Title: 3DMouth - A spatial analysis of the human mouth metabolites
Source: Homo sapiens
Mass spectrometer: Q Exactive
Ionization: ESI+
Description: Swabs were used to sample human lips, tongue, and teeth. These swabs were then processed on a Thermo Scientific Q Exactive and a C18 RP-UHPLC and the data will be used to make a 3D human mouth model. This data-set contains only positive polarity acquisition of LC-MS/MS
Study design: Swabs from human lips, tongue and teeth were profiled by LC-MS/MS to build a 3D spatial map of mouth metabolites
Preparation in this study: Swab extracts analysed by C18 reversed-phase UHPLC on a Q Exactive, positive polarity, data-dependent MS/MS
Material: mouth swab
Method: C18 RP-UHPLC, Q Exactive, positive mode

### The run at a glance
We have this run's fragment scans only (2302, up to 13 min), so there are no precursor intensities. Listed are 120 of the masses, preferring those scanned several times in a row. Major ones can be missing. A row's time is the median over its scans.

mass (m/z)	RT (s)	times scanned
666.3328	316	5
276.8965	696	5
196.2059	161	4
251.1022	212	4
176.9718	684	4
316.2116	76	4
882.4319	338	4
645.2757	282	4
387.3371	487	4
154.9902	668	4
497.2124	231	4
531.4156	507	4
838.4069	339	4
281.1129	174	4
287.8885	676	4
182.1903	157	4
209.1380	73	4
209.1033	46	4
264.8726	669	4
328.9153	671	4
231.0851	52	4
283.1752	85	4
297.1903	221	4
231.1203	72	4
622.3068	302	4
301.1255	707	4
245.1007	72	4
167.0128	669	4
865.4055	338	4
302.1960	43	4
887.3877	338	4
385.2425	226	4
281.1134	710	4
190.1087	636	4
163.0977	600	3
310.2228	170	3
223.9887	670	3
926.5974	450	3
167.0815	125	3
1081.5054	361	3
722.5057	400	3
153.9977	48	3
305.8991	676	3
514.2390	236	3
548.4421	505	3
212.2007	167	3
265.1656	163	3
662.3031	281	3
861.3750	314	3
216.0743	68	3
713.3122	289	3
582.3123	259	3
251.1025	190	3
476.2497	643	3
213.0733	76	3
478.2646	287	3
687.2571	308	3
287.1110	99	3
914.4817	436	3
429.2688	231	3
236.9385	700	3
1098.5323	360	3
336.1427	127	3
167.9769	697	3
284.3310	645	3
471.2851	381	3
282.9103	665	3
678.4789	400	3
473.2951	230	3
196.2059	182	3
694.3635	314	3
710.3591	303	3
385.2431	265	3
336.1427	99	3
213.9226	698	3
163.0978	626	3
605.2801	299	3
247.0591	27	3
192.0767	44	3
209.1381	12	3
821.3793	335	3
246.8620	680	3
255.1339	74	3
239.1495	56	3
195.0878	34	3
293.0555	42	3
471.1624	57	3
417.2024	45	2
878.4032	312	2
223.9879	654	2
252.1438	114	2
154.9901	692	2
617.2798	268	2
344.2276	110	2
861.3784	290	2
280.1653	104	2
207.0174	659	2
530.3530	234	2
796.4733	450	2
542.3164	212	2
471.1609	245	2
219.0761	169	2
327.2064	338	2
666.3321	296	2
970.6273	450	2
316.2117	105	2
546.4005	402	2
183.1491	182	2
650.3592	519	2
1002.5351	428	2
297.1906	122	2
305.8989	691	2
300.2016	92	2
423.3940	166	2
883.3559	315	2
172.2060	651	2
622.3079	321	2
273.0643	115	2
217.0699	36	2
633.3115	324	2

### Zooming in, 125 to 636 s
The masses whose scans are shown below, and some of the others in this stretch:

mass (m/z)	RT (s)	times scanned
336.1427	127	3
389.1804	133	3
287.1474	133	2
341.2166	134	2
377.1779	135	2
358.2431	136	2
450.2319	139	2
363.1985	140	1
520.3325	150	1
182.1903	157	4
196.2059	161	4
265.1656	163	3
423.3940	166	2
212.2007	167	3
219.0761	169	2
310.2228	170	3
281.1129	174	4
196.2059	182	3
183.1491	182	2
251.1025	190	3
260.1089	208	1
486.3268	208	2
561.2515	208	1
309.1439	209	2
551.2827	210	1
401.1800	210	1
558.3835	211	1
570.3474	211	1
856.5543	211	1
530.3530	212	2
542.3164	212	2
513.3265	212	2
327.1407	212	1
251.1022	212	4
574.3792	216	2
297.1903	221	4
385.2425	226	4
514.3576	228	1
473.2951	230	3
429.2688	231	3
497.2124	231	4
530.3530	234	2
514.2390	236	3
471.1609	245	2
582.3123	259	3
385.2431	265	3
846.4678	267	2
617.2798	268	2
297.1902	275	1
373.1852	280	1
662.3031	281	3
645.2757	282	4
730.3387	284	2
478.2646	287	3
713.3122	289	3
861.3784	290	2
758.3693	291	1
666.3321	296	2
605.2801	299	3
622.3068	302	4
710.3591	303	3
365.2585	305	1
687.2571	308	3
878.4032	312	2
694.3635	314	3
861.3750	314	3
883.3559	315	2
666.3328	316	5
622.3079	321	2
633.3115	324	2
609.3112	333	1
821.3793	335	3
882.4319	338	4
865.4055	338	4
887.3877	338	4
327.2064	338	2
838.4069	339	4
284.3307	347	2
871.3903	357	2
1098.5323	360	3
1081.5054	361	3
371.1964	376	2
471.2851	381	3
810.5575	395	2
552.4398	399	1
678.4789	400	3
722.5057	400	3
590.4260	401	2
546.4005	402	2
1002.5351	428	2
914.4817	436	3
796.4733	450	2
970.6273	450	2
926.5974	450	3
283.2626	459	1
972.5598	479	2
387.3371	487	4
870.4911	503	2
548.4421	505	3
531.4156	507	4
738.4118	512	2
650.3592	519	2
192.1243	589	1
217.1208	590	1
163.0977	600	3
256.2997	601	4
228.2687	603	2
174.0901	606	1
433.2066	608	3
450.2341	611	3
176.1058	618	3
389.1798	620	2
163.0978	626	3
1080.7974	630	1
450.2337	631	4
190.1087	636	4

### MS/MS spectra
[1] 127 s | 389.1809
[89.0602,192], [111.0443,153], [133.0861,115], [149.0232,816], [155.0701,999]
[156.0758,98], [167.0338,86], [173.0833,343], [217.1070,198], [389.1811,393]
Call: [M+H]+ of C18H28O9; best candidate, uncertain: 1,4,7,14,17-pentaoxacyclotricosane-8,13,18,23-tetrone, O=C1CCCCC(=O)OCCOC(=O)CCCCC(=O)OCCOCCO1.
Candidates for C18H28O9 [M+H]+, with the chance of each: 64% 1,4,7,14,17-pentaoxacyclotricosane-8,13,18,23-tetrone, O=C1CCCCC(=O)OCCOC(=O)CCCCC(=O)OCCOCCO1; 36% not listed
Annotated peaks: 89.0602 C4H9O2+; 111.0443 C6H7O2+; 149.0232 C8H5O3+; 167.0338 C8H7O4+; 217.1070 C10H17O5+; 389.1811 precursor

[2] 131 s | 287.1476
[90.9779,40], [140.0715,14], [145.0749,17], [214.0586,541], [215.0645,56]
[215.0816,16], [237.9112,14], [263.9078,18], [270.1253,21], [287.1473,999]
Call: Tentative composition C13H20N4NaO2+. This ion alone may not settle the call.
Annotated peaks: 214.0586 C9H9N3NaO2+ (loss of C4H11N); 287.1473 precursor

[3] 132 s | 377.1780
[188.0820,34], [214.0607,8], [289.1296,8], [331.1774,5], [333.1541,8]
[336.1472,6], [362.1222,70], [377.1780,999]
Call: Composition C15H30NaO9+; not identified further. This ion alone may not settle the call.

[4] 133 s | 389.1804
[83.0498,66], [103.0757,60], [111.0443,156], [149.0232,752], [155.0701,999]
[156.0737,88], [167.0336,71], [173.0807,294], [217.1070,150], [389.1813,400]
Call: [M+H]+ of C18H28O9; best candidate, uncertain: 1,4,7,14,17-pentaoxacyclotricosane-8,13,18,23-tetrone, O=C1CCCCC(=O)OCCOC(=O)CCCCC(=O)OCCOCCO1.
Candidates for C18H28O9 [M+H]+, with the chance of each: 65% 1,4,7,14,17-pentaoxacyclotricosane-8,13,18,23-tetrone, O=C1CCCCC(=O)OCCOC(=O)CCCCC(=O)OCCOCCO1; 35% not listed
Annotated peaks: 83.0498 C5H7O+; 103.0757 C5H11O2+; 111.0443 C6H7O2+; 149.0232 C8H5O3+; 167.0336 C8H7O4+; 217.1070 C10H17O5+; 389.1813 precursor

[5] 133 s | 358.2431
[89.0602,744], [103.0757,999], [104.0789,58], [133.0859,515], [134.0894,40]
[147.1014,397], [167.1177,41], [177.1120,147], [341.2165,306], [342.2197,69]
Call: [M+NH4]+ of C15H32O8, probably COCCOCCOCCOCCOCCOCCOCCO. Likely class: Organooxygen compounds.
Candidates for C15H32O8 [M+NH4]+, with the chance of each: 76% COCCOCCOCCOCCOCCOCCOCCO; 24% not listed
Annotated peaks: 89.0602 C4H9O2+; 103.0757 C5H11O2+ (*CCOCCOC); 147.1014 C7H15O3+ (*CCOCCOCCOC); 177.1120 C8H17O4+; 341.2165 C15H33O8+ (loss of NH3)

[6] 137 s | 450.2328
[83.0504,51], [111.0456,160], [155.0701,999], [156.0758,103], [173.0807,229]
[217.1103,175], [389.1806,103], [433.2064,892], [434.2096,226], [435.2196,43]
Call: [M+NH4]+ of C20H32O10, probably 1,4,7,14,17,20-hexaoxacyclohexacosane-8,13,21,26-tetrone, O=C1CCCCC(=O)OCCOCCOC(=O)CCCCC(=O)OCCOCCO1. Likely class: Carboxylic acids and derivatives.
Candidates for C20H32O10 [M+NH4]+, with the chance of each: 74% 1,4,7,14,17,20-hexaoxacyclohexacosane-8,13,21,26-tetrone, O=C1CCCCC(=O)OCCOCCOC(=O)CCCCC(=O)OCCOCCO1; 26% not listed
Annotated peaks: 217.1103 C13H15NO2+•; 389.1806 C18H29O9+ (loss of C2H7NO); 433.2064 C20H33O10+ (loss of NH3)

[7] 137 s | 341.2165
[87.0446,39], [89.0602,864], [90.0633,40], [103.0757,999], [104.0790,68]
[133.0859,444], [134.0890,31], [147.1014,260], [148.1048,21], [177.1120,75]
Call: [M+H]+ of C15H32O8; a weak lead is COCCOCCOCCOCCOCCOCCOCCO or something close to it. Likely class: Organooxygen compounds.
Candidates for C15H32O8 [M+H]+, with the chance of each: 41% COCCOCCOCCOCCOCCOCCOCCO; 59% not listed
Annotated peaks: 89.0602 C4H9O2+; 103.0757 C5H11O2+; 147.1014 C7H15O3+; 177.1120 C8H17O4+

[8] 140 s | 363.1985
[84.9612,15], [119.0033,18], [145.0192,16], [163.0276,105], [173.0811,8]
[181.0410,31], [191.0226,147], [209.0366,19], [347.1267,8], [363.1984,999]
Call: Appears at about the same time as scan 5, and together they fit one molecule, C15H32O8, as [M+NH4]+ there and [M+Na]+ here. The ion is then C15H32NaO8+.

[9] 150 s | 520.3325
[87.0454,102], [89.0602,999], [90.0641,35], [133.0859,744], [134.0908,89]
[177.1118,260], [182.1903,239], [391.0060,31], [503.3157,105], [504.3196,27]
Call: Composition C22H50NO12+; not identified further. Likely class: Organooxygen compounds.
Annotated peaks: 89.0602 C4H9O2+; 177.1118 C8H17O4+; 182.1903 C12H24N+

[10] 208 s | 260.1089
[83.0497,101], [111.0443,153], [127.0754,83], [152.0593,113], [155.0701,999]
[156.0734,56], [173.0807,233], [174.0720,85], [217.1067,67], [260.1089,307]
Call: Low-mass fragments fit 83.0497 C5H7O+. No formula scored well. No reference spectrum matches.

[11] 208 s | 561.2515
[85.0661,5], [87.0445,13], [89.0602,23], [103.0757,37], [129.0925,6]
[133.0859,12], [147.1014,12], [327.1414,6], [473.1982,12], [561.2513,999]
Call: Ion C24H42NaO13+, likely [M+Na]+ of C24H42O13; structure open. This ion alone may not settle the call.
Annotated peaks: 87.0445 C4H7O2+; 89.0602 C4H9O2+; 103.0757 C5H11O2+; 147.1014 C7H15O3+; 327.1414 C14H24NaO7+; 473.1982 C20H34NaO11+ (loss of C4H8O2); 561.2513 precursor

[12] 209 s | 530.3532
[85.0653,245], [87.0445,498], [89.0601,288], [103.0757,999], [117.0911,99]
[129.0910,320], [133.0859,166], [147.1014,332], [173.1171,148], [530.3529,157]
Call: [M+NH4]+ of C24H48O11; best candidate, uncertain: C=CCOCCOCCOCCOCCOCCOCCOCCOCCOCCOCCOC.
Candidates for C24H48O11 [M+NH4]+, with the chance of each: 52% C=CCOCCOCCOCCOCCOCCOCCOCCOCCOCCOCCOC; 3% C=COCCCOCCOCCOCCOCCOCCOCCOCCOCCOCCOC; 45% not listed
Annotated peaks: 85.0653 C5H9O+; 87.0445 C4H7O2+; 89.0601 C4H9O2+; 103.0757 C5H11O2+; 117.0911 C6H13O2+; 129.0910 C7H13O2+; 147.1014 C7H15O3+; 173.1171 C9H17O3+; 530.3529 precursor

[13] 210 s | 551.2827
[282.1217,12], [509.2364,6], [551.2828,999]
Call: Elutes with scan 12, and the two masses fit one molecule, C24H48O11, as [M+NH4]+ there and [M+K]+ here. That would make the ion C24H48KO11+.

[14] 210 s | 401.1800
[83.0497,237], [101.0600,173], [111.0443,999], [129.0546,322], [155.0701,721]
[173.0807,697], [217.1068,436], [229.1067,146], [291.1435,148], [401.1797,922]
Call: Probably not a sample metabolite as such: magnesium adduct ion, MgC13H33N2O8S+.

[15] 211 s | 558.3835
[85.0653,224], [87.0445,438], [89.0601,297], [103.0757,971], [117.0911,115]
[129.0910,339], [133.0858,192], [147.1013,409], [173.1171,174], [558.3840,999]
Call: Ion C26H56NO11+, likely [M+NH4]+ of C26H52O11; structure open. This scan alone may not settle the call.
Candidates, with the chance of each: 6% COCCOCCOCCOCCOCCOCCOCCOCCOCCCCC(=O)OC(C)(C)C as [M+NH4]+ (in silico); 5% CCCNCCOCCOCCOCCOCCOCCOCCOCCOCCOCCOCCOC as [M+H]+; 89% not listed
Annotated peaks: 85.0653 C5H9O+; 87.0445 C4H7O2+; 89.0601 C4H9O2+; 103.0757 C5H11O2+; 117.0911 C6H13O2+; 129.0910 C7H13O2+; 147.1013 C7H15O3+; 173.1171 C9H17O3+; 558.3840 precursor

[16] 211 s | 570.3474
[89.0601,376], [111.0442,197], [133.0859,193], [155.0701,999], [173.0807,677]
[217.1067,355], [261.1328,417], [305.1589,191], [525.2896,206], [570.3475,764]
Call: Precursor loses C2H7N to 525.2896. Candidate ion formulas, none certain: C26H52NO12+ 0.83. Assuming C26H52NO12+: assigned ions: 525.2896 C24H45O12+, 305.1589 C14H25O7+, 261.1328 C12H21O6+, 217.1067 C10H17O5+, 111.0442 C6H7O2+, 89.0601 C4H9O2+. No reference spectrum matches.

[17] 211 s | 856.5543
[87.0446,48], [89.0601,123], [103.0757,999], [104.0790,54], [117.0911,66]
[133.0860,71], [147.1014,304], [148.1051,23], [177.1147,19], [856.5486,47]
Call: Low-mass fragments fit 117.0911 C6H13O2+, 103.0757 C5H11O2+, 89.0601 C4H9O2+. No formula scored well. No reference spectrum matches.

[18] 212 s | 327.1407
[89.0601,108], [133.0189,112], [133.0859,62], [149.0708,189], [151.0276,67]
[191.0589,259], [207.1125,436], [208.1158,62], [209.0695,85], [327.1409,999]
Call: Probably not a sample metabolite as such: calcium adduct ion, CaC14H27N2O2S+.

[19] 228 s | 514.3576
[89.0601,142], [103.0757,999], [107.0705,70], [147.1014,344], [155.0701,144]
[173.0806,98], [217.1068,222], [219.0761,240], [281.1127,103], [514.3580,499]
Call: Composition C24H52NO10+; not identified further. This ion alone may not settle the call.
Annotated peaks: 89.0601 C4H9O2+; 103.0757 C5H11O2+; 107.0705 C4H11O3+; 147.1014 C7H15O3+; 217.1068 C10H17O5+; 514.3580 precursor

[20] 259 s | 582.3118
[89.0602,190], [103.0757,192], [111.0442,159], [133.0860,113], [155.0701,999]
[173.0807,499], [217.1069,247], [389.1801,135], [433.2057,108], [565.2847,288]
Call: Tentative composition C26H48NO13+.
Annotated peaks: 89.0602 C4H9O2+; 103.0757 C5H11O2+; 111.0442 C6H7O2+; 217.1069 C10H17O5+; 389.1801 C18H29O9+; 433.2057 C20H33O10+; 565.2847 C26H45O13+ (loss of NH3)

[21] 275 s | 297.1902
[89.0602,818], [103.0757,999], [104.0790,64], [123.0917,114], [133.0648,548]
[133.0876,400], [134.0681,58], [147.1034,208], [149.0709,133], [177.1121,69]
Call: Ion C13H29O7+, likely [M+H]+ of C13H28O7; structure open. This scan alone may not settle the call.
Candidates for C13H28O7 [M+H]+, with the chance of each: 32% hexaethylene glycol monomethyl ether, COCCOCCOCCOCCOCCOCCO; 68% not listed
Annotated peaks: 89.0602 C4H9O2+; 103.0757 C5H11O2+; 133.0648 C9H9O+; 177.1121 C8H17O4+

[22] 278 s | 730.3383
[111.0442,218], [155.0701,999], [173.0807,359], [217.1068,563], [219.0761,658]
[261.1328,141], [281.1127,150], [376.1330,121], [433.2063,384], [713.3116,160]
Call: Level 4: C38H44FN7O7 | [M+H]+.
Annotated peaks: 111.0442 C6H7O2+; 219.0761 C11H11N2O3+; 713.3116 C38H42FN6O7+ (loss of NH3)

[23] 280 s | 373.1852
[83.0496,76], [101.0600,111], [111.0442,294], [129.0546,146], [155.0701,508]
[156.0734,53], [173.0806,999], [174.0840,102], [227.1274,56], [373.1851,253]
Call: Composition C18H29O8+; not identified further.
Annotated peaks: 83.0496 C5H7O+; 101.0600 C5H9O2+; 111.0442 C6H7O2+; 129.0546 C6H9O3+; 227.1274 C12H19O4+; 373.1851 precursor

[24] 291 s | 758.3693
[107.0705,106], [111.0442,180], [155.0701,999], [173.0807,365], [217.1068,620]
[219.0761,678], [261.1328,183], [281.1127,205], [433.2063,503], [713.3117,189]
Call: Formula only (level 4): C40H48FN7O7, [M+H]+.
Annotated peaks: 107.0705 C4H11O3+; 111.0442 C6H7O2+; 219.0761 C11H11N2O3+; 713.3117 C38H42FN6O7+ (loss of C2H7N)

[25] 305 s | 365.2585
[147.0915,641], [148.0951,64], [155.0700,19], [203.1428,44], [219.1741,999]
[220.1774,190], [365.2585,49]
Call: Formula only (level 4): C24H32N2O, [M+H]+.
Annotated peaks: 147.0915 C9H11N2+; 203.1428 C14H19O+; 219.1741 C15H23O+; 365.2585 precursor

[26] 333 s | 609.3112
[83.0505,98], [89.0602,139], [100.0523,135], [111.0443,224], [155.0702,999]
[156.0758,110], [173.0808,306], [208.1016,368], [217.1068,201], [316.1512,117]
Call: Tentative composition C28H49O14+.
Annotated peaks: 89.0602 C4H9O2+; 111.0443 C6H7O2+; 217.1068 C10H17O5+; 316.1512 C15H24O7+•

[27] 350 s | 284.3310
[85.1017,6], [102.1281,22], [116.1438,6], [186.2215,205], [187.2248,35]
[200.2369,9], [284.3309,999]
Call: Tentative composition C19H42N+.
Annotated peaks: 102.1281 C6H16N+; 186.2215 C12H28N+ (loss of C7H14); 200.2369 C13H30N+ (loss of C6H12); 284.3309 precursor

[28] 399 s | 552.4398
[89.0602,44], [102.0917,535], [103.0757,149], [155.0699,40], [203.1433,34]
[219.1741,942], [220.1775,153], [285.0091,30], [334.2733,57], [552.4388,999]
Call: Low-mass fragments fit 103.0757 C5H11O2+, 102.0917 C5H12NO+. No formula scored well. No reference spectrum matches.

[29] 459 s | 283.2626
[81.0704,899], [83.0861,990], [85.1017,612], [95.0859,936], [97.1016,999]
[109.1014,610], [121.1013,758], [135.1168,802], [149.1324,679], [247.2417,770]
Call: [M+H]+ of C18H34O2. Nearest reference: FA 18:1; the fit is partial.
Annotated peaks: 95.0859 C7H11+; 97.1016 C7H13+; 109.1014 C8H13+; 121.1013 C9H13+; 135.1168 C10H15+; 149.1324 C11H17+; 247.2417 C18H31+ (loss of 2 H2O)

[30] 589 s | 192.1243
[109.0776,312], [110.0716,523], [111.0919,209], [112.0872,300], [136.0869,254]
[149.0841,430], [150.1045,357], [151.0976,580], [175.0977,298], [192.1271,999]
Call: Precursor loses NH3 to 175.0977. Low-mass fragments fit 136.0869 C7H10N3+, 112.0872 C5H10N3+, 111.0919 C6H11N2+, 110.0716 C5H8N3+. Commonly read as 110.0716 (histidine immonium), though other structures fit. No formula scored well. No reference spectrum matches.

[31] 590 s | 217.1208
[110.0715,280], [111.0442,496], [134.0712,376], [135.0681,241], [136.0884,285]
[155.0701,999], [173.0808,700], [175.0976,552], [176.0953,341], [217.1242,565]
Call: Low-mass fragments fit 134.0712 C7H8N3+, 111.0442 C6H7O2+, 110.0715 C5H8N3+. Commonly read as 110.0715 (histidine immonium), though other structures fit. No formula scored well. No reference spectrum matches.

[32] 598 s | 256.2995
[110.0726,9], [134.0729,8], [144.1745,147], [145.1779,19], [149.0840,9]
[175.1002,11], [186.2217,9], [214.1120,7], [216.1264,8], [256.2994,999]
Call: Composition C17H38N+; not identified further. Likely class: Organonitrogen compounds. This scan alone may not settle the call.
Annotated peaks: 144.1745 C9H22N+; 186.2217 C12H28N+ (loss of C5H10); 256.2994 precursor

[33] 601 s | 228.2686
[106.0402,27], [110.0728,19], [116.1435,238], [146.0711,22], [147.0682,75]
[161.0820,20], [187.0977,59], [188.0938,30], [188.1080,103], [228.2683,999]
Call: Composition C15H34N+; not identified further.

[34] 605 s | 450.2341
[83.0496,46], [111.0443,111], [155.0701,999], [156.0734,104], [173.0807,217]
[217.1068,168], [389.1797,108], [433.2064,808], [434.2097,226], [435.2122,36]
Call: [M+NH4]+ of C20H32O10, probably 1,4,7,14,17,20-hexaoxacyclohexacosane-8,13,21,26-tetrone, O=C1CCCCC(=O)OCCOCCOC(=O)CCCCC(=O)OCCOCCO1. Likely class: Carboxylic acids and derivatives.
Candidates for C20H32O10 [M+NH4]+, with the chance of each: 74% 1,4,7,14,17,20-hexaoxacyclohexacosane-8,13,21,26-tetrone, O=C1CCCCC(=O)OCCOCCOC(=O)CCCCC(=O)OCCOCCO1; 26% not listed
Annotated peaks: 83.0496 C5H7O+; 111.0443 C6H7O2+; 217.1068 C10H17O5+; 389.1797 C18H29O9+ (loss of C2H7NO); 433.2064 C20H33O10+ (loss of NH3)

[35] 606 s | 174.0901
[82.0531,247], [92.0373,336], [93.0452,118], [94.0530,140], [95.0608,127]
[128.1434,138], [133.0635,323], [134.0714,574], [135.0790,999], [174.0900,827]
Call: Low-mass fragments fit 134.0714 C7H8N3+. No formula scored well. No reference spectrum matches.

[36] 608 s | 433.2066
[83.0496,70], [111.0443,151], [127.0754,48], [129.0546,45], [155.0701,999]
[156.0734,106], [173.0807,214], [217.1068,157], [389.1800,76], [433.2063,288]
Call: [M+H]+ of C20H32O10; best candidate, uncertain: 1,4,7,14,17,20-hexaoxacyclohexacosane-8,13,21,26-tetrone, O=C1CCCCC(=O)OCCOCCOC(=O)CCCCC(=O)OCCOCCO1. Likely class: Carboxylic acids and derivatives.
Candidates for C20H32O10 [M+H]+, with the chance of each: 67% 1,4,7,14,17,20-hexaoxacyclohexacosane-8,13,21,26-tetrone, O=C1CCCCC(=O)OCCOCCOC(=O)CCCCC(=O)OCCOCCO1; 33% not listed
Annotated peaks: 83.0496 C5H7O+; 111.0443 C6H7O2+; 127.0754 C7H11O2+; 129.0546 C6H9O3+; 217.1068 C10H17O5+; 389.1800 C18H29O9+ (loss of C2H4O); 433.2063 precursor

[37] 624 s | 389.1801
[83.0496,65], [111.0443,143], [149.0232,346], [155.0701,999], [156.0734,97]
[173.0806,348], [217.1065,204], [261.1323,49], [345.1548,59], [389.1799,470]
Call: [M+H]+ of C18H28O9; best candidate, uncertain: 1,4,7,14,17-pentaoxacyclotricosane-8,13,18,23-tetrone, O=C1CCCCC(=O)OCCOC(=O)CCCCC(=O)OCCOCCO1.
Candidates for C18H28O9 [M+H]+, with the chance of each: 65% 1,4,7,14,17-pentaoxacyclotricosane-8,13,18,23-tetrone, O=C1CCCCC(=O)OCCOC(=O)CCCCC(=O)OCCOCCO1; 35% not listed
Annotated peaks: 83.0496 C5H7O+; 111.0443 C6H7O2+; 149.0232 C8H5O3+; 217.1065 C10H17O5+; 345.1548 C16H25O8+ (loss of C2H4O); 389.1799 precursor

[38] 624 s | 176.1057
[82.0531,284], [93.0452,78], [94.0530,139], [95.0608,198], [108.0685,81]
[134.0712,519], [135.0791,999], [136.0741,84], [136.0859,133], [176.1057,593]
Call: Low-mass fragments fit 134.0712 C7H8N3+. No formula scored well. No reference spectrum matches.

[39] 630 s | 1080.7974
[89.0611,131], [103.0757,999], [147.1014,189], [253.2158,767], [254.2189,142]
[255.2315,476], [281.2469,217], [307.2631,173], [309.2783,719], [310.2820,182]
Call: Low-mass fragments fit 103.0757 C5H11O2+. No formula scored well. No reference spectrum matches.

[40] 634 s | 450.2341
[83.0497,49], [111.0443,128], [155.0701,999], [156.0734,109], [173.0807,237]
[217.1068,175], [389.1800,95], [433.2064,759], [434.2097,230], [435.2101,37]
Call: [M+NH4]+ of C20H32O10, probably 1,4,7,14,17,20-hexaoxacyclohexacosane-8,13,21,26-tetrone, O=C1CCCCC(=O)OCCOCCOC(=O)CCCCC(=O)OCCOCCO1.
Candidates for C20H32O10 [M+NH4]+, with the chance of each: 74% 1,4,7,14,17,20-hexaoxacyclohexacosane-8,13,21,26-tetrone, O=C1CCCCC(=O)OCCOCCOC(=O)CCCCC(=O)OCCOCCO1; 26% not listed
Annotated peaks: 83.0497 C5H7O+; 111.0443 C6H7O2+; 217.1068 C10H17O5+; 389.1800 C18H29O9+ (loss of C2H7NO); 433.2064 C20H33O10+ (loss of NH3)

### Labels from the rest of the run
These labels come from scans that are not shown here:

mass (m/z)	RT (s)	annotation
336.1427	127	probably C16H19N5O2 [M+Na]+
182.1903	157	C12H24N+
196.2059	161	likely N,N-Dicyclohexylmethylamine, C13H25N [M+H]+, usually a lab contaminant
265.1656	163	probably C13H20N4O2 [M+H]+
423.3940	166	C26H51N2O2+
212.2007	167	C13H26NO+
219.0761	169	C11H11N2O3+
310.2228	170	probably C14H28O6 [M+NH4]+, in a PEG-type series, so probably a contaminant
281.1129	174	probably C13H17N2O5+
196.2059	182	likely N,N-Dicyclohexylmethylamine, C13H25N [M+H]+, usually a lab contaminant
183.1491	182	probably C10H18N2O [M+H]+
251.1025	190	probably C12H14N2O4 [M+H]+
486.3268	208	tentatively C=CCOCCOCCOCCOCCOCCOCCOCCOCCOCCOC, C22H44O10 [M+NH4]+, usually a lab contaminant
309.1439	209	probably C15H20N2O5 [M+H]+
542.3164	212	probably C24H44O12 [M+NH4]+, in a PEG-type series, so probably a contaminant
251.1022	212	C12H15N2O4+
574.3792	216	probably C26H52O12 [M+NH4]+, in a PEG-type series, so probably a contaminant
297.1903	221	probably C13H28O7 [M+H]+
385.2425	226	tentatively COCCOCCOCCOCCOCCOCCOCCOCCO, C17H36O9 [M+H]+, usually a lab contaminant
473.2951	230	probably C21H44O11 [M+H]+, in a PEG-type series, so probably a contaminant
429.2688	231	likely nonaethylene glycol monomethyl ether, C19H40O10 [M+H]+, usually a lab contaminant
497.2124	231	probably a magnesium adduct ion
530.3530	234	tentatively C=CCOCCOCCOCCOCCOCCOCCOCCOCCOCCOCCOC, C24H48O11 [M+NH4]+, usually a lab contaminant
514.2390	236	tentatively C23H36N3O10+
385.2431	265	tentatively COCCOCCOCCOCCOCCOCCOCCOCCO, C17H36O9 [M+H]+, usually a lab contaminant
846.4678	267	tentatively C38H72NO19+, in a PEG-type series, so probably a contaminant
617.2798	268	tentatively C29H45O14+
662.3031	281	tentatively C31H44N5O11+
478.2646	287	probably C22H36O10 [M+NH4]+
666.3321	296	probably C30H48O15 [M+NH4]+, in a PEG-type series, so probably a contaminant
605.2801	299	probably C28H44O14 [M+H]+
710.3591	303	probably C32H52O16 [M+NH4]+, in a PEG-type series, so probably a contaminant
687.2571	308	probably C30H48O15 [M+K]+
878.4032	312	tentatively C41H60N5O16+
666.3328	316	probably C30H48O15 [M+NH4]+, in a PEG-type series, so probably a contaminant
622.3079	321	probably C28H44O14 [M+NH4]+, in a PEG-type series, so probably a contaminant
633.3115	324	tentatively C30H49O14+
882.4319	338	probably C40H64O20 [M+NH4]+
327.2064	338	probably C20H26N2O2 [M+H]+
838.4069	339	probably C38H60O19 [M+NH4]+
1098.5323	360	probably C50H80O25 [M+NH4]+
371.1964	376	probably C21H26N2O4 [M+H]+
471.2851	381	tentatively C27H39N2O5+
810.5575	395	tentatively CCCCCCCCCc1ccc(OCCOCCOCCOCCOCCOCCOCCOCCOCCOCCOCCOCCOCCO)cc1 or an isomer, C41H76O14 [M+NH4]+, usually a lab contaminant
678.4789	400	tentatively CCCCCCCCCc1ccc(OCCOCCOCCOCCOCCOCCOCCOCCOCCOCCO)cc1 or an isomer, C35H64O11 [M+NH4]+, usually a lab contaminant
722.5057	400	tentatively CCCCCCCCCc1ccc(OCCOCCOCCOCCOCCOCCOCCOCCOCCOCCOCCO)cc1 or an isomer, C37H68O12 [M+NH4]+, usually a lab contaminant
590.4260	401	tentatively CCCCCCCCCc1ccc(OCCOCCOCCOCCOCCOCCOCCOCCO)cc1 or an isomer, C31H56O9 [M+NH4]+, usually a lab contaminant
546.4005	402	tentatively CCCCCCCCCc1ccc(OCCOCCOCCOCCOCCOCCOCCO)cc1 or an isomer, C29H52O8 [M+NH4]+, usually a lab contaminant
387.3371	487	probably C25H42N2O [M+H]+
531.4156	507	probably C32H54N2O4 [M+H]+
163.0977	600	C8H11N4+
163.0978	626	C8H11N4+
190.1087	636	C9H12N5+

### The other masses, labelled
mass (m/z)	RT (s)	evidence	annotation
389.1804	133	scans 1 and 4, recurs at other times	tentatively 1,4,7,14,17-pentaoxacyclotricosane-8,13,18,23-tetrone, C18H28O9 [M+H]+, usually a lab contaminant (perhaps background, or a peak's tail)
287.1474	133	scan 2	tentatively C13H20N4NaO2+
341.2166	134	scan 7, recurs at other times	tentatively COCCOCCOCCOCCOCCOCCOCCO or an isomer, C15H32O8 [M+H]+, usually a lab contaminant (perhaps background, or a peak's tail)
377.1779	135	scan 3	probably C15H30NaO9+
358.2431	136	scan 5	likely COCCOCCOCCOCCOCCOCCOCCO, C15H32O8 [M+NH4]+, usually a lab contaminant
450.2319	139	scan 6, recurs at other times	likely 1,4,7,14,17,20-hexaoxacyclohexacosane-8,13,21,26-tetrone, C20H32O10 [M+NH4]+, usually a lab contaminant (perhaps background, or a peak's tail)
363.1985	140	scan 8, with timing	probably [M+Na]+ of the molecule that gives 358.2431 (likely COCCOCCOCCOCCOCCOCCOCCO), usually a lab contaminant
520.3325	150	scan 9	C22H50NO12+
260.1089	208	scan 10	unknown
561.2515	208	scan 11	probably C24H42O13 [M+Na]+
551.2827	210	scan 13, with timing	probably [M+K]+ of the molecule that gives 530.3530 (tentatively C=CCOCCOCCOCCOCCOCCOCCOCCOCCOCCOCCOC), usually a lab contaminant
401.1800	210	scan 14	probably a magnesium adduct ion
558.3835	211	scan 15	probably C26H52O11 [M+NH4]+, in a PEG-type series, so probably a contaminant
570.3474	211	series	likely an ethoxylated polymer, one of a series with steps of C2H4O
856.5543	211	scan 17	unknown
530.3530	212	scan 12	tentatively C=CCOCCOCCOCCOCCOCCOCCOCCOCCOCCOCCOC, C24H48O11 [M+NH4]+, usually a lab contaminant
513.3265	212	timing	probably [M+H]+ of the molecule that gives 530.3530 (tentatively C=CCOCCOCCOCCOCCOCCOCCOCCOCCOCCOCCOC), usually a lab contaminant
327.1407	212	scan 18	probably a calcium adduct ion
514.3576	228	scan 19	probably C24H52NO10+, in a PEG-type series, so probably a contaminant
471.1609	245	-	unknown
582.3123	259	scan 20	tentatively C26H48NO13+, in a PEG-type series, so probably a contaminant
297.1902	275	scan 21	probably C13H28O7 [M+H]+
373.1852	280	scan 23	C18H29O8+
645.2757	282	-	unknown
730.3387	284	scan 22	probably C38H44FN7O7 [M+H]+
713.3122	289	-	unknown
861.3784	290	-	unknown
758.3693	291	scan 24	probably C40H48FN7O7 [M+H]+
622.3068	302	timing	probably [M+NH4]+ of the molecule that gives 605.2801 (C28H44O14)
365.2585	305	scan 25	probably C24H32N2O [M+H]+
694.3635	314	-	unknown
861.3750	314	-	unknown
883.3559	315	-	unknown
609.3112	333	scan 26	tentatively C28H49O14+
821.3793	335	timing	probably [M+H]+ of the molecule that gives 838.4069 (C38H60O19)
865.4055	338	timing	probably [M+H]+ of the molecule that gives 882.4319 (C40H64O20)
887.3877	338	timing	probably [M+Na]+ of the molecule that gives 882.4319 (C40H64O20)
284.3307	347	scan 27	tentatively C19H42N+
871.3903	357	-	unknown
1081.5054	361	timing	probably [M+H]+ of the molecule that gives 1098.5323 (C50H80O25)
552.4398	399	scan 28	unknown
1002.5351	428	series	likely an ethoxylated polymer, one of a series with steps of C2H4O
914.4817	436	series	likely an ethoxylated polymer, one of a series with steps of C2H4O
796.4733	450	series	likely an ethoxylated polymer, one of a series with steps of C2H4O
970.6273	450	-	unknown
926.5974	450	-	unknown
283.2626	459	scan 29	tentatively FA 18:1 or an isomer, C18H34O2 [M+H]+
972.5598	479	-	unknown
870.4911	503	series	likely an ethoxylated polymer, one of a series with steps of C2H4O
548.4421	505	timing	probably [M+NH4]+ of the molecule that gives 531.4156 (C32H54N2O4)
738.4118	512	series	likely an ethoxylated polymer, one of a series with steps of C2H4O
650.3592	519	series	likely an ethoxylated polymer, one of a series with steps of C2H4O
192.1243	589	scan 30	unknown
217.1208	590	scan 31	unknown
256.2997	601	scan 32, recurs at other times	probably C17H38N+ (perhaps background, or a peak's tail)
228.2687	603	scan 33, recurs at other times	probably C15H34N+ (perhaps background, or a peak's tail)
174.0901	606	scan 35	unknown
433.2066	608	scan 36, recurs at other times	tentatively 1,4,7,14,17,20-hexaoxacyclohexacosane-8,13,21,26-tetrone, C20H32O10 [M+H]+, usually a lab contaminant (perhaps background, or a peak's tail)
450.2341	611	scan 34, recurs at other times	likely 1,4,7,14,17,20-hexaoxacyclohexacosane-8,13,21,26-tetrone, C20H32O10 [M+NH4]+, usually a lab contaminant (perhaps background, or a peak's tail)
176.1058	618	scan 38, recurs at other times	unknown (perhaps background, or a peak's tail)
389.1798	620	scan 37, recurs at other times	tentatively 1,4,7,14,17-pentaoxacyclotricosane-8,13,18,23-tetrone, C18H28O9 [M+H]+, usually a lab contaminant (perhaps background, or a peak's tail)
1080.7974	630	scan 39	unknown
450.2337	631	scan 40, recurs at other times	likely 1,4,7,14,17,20-hexaoxacyclohexacosane-8,13,21,26-tetrone, C20H32O10 [M+NH4]+, usually a lab contaminant (perhaps background, or a peak's tail)

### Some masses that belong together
- At 136 s, 2 masses probably come from one molecule, likely COCCOCCOCCOCCOCCOCCOCCO (C15H32O8), usually a lab contaminant: 358.2431 [M+NH4]+ and 363.1985 [M+Na]+.
- At 212 s, 3 masses probably come from one molecule, tentatively C=CCOCCOCCOCCOCCOCCOCCOCCOCCOCCOCCOC (C24H48O11), usually a lab contaminant: 530.3530 [M+NH4]+, 513.3265 [M+H]+ and 551.2827 [M+K]+.
- At 299 s, 2 masses probably come from one molecule, C28H44O14: 605.2801 [M+H]+ and 622.3068 [M+NH4]+.
- At 338 s, 3 masses probably come from one molecule, C40H64O20: 882.4319 [M+NH4]+, 865.4055 [M+H]+ and 887.3877 [M+Na]+.
- At 339 s, 2 masses probably come from one molecule, C38H60O19: 838.4069 [M+NH4]+ and 821.3793 [M+H]+.
- At 360 s, 2 masses probably come from one molecule, C50H80O25: 1098.5323 [M+NH4]+ and 1081.5054 [M+H]+.
- At 507 s, 2 masses probably come from one molecule, C32H54N2O4: 531.4156 [M+H]+ and 548.4421 [M+NH4]+.